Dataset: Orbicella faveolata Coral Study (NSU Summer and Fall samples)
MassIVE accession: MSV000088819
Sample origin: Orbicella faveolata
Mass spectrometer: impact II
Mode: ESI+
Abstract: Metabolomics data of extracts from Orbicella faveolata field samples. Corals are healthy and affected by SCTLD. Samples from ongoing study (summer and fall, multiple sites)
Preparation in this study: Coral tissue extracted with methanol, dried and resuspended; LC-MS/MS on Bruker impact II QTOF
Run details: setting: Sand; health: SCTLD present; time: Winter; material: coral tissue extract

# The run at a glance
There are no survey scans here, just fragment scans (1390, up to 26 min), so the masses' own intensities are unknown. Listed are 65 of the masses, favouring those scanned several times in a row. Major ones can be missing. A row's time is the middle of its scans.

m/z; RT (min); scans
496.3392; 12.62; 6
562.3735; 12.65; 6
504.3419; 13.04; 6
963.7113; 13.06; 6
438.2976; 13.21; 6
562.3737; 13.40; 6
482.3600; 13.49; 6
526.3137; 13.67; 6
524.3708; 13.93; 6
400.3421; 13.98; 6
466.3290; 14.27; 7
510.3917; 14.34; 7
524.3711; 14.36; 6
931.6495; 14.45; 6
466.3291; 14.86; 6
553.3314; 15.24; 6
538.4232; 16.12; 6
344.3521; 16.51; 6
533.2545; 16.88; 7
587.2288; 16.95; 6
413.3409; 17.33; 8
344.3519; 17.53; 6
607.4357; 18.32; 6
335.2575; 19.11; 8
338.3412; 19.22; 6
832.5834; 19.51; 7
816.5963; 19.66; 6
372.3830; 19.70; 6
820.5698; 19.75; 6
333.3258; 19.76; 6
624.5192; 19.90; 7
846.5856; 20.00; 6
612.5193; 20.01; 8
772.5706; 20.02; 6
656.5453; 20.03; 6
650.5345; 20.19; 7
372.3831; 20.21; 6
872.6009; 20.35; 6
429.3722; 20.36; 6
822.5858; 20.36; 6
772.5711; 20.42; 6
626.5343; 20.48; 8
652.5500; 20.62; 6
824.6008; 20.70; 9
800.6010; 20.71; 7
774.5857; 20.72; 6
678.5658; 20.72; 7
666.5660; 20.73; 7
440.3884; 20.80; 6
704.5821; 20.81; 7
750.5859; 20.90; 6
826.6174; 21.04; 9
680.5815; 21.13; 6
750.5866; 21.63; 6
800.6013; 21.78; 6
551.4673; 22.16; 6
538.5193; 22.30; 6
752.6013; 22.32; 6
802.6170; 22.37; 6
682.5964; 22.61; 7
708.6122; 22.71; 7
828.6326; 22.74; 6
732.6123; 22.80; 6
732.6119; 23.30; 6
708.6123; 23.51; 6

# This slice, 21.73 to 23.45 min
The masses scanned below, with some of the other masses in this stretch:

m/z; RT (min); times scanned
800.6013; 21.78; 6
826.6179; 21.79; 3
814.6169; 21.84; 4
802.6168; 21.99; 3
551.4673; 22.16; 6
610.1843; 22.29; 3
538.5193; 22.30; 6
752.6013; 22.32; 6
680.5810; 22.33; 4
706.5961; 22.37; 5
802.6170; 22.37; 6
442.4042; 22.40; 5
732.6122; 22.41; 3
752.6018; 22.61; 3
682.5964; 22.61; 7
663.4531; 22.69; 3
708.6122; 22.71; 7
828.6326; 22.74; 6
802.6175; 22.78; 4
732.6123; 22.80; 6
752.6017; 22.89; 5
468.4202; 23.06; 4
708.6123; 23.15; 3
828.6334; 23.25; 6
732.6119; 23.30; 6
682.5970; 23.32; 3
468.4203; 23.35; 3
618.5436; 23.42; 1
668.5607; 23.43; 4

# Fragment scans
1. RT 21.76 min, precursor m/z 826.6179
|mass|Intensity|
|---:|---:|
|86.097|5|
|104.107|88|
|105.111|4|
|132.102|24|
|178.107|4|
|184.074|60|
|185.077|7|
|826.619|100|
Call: Fragments with one fitting formula: 132.102 C6H14NO2+, 104.107 C5H14NO+, 86.097 C5H12N+. Commonly read as 104.107 (choline), though other structures fit. No confident formula. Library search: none.

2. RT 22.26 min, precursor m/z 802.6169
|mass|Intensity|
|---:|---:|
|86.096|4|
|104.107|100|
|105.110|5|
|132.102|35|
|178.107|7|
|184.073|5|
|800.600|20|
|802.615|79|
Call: Tentative: DGCC 38:5 (C48H83NO8, [M+H]+). Only the total of carbons and double bonds is known.
Fragment ions:
- 802.615 precursor
- 178.107 C7H16NO4+
- 132.102 C6H14NO2+
- 104.107 C5H14NO+

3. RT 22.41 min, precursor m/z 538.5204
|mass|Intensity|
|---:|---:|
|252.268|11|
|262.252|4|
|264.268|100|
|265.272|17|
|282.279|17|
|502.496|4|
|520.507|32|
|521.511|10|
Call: Level 3: Cer 18:1;O2/16:0 | C34H67NO3 | [M+H]+.
Fragment ions:
- 282.279 C18H36NO+
- 264.268 C18H34N+
- 252.268 C17H34N+

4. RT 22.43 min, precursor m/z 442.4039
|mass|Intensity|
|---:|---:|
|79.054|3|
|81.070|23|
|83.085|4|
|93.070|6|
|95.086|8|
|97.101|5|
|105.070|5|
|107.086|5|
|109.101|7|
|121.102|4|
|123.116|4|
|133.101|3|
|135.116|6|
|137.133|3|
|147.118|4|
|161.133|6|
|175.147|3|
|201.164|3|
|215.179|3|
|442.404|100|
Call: Tentative composition C30H52NO+. Confidence 0.88.
Fragment ions:
- 442.404 precursor
- 215.179 C16H23+
- 201.164 C15H21+
- 161.133 C12H17+
- 137.133 C10H17+
- 135.116 C10H15+
- 133.101 C10H13+
- 123.116 C9H15+
- 121.102 C9H13+
- 109.101 C8H13+
- 107.086 C8H11+
- 105.070 C8H9+
- 97.101 C7H13+
- 95.086 C7H11+
- 93.070 C7H9+
- 83.085 C6H11+
- 81.070 C6H9+
- 79.054 C6H7+

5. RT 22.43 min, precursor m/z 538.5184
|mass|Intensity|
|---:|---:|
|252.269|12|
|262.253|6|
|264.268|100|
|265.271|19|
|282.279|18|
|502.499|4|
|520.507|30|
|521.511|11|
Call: [M+H]+ of Cer 18:1;O2/16:0, C34H67NO3 (rule-based lipid annotation). Double-bond positions are not determined.
Fragment ions:
- 502.499 C34H64NO+ (2 H2O lost)
- 282.279 C18H36NO+
- 264.268 C18H34N+
- 262.253 C18H32N+
- 252.269 C17H34N+

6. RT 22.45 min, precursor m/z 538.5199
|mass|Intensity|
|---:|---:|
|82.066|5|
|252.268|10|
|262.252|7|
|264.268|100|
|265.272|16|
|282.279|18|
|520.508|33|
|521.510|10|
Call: Level 3: Cer 18:1;O2/16:0 | C34H67NO3 | [M+H]+. Double-bond positions are not determined.
Fragment ions:
- 282.279 C18H36NO+
- 264.268 C18H34N+
- 252.268 C17H34N+
- 82.066 C5H8N+

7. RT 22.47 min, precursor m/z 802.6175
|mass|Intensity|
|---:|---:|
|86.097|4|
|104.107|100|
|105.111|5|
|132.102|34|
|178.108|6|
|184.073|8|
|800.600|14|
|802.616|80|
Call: Ion C48H84NO8+, likely [M+H]+ of C48H83NO8; structure open. Confidence 0.96. Likely class: Glycerolipids.
Fragment ions:
- 802.616 precursor
- 178.108 C7H16NO4+
- 132.102 C6H14NO2+
- 104.107 C5H14NO+
- 86.097 C5H12N+

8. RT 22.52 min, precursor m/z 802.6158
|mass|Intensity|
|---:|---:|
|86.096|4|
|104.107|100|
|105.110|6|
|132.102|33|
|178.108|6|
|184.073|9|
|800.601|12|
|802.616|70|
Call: Ion C48H84NO8+, likely [M+H]+ of C48H83NO8; structure open. Confidence 0.96. Likely class: Glycerolipids.
Fragment ions:
- 802.616 precursor
- 178.108 C7H16NO4+
- 132.102 C6H14NO2+
- 104.107 C5H14NO+
- 86.096 C5H12N+

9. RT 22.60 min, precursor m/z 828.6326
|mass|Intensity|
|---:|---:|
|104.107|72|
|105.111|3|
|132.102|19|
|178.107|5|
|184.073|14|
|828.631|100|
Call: Tentative composition C50H86NO8+.
Fragment ions:
- 828.631 precursor
- 178.107 C7H16NO4+
- 132.102 C6H14NO2+
- 104.107 C5H14NO+

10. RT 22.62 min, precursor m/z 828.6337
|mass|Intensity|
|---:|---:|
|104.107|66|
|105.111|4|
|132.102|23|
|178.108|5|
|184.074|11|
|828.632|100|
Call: Tentative composition C50H86NO8+.
Fragment ions:
- 828.632 precursor
- 178.108 C7H16NO4+
- 132.102 C6H14NO2+
- 104.107 C5H14NO+

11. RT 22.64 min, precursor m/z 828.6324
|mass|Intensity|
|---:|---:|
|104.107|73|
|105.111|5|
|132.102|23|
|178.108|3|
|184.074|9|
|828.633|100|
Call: Tentative composition C50H86NO8+.
Fragment ions:
- 828.633 precursor
- 178.108 C7H16NO4+
- 132.102 C6H14NO2+
- 104.107 C5H14NO+

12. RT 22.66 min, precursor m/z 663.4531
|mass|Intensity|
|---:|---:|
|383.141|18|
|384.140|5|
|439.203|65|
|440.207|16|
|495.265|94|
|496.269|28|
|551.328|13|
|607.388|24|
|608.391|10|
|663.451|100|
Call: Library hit: Tris(2,4-di-tert-butylphenyl)phosphate; C42H63O4P; [M+H]+; CC(C)(C)c1cc(C(C)(C)C)ccc1OP(=O)(Oc1ccc(C(C)(C)C)cc1C(C)(C)C)Oc1ccc(C(C)(C)C)cc1C(C)(C)C. Stereochemistry is not determined.
Fragment ions:
- 663.451 precursor
- 551.328 C34H48O4P+
- 439.203 C26H32O4P+
- 383.141 C22H24O4P+

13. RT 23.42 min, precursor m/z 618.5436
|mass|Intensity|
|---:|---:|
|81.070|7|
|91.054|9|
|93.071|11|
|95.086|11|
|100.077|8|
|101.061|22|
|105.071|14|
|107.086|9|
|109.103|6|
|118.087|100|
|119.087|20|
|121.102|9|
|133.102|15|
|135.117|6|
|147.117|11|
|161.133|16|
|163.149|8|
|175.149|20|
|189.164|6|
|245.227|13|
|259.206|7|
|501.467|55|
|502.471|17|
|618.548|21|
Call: Fragments with one fitting formula: 163.149 C12H19+, 161.133 C12H17+, 147.117 C11H15+, 135.117 C10H15+, 133.102 C10H13+, 118.087 C5H12NO2+, 107.086 C8H11+, 105.071 C8H9+, 95.086 C7H11+, 91.054 C7H7+, 81.070 C6H9+. Candidate ion formulas, none certain: C39H72NO4+ 0.32. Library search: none.

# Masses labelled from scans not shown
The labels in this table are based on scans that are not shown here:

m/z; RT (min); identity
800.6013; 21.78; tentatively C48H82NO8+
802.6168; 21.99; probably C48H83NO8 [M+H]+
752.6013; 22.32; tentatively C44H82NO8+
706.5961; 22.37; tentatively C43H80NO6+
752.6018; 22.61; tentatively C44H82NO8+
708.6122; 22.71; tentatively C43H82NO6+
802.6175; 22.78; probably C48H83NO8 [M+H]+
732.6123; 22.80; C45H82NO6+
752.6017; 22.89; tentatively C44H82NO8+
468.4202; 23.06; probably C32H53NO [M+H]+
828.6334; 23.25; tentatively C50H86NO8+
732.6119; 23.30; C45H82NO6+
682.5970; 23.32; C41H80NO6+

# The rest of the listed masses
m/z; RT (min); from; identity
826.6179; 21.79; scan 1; unlabelled
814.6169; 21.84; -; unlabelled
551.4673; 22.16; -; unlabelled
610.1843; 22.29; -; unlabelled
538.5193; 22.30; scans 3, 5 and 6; Cer 18:1;O2/16:0, C34H67NO3 [M+H]+
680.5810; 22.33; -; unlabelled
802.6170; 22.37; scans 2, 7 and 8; tentatively DGCC 38:5 or an isomer, C48H83NO8 [M+H]+
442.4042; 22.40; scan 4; tentatively C30H52NO+
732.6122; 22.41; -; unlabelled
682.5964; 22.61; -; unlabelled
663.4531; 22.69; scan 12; putatively Tris(2,4-di-tert-butylphenyl)phosphate, C42H63O4P [M+H]+, usually a lab contaminant
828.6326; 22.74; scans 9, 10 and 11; tentatively C50H86NO8+
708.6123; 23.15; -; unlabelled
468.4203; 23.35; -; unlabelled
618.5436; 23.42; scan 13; unlabelled
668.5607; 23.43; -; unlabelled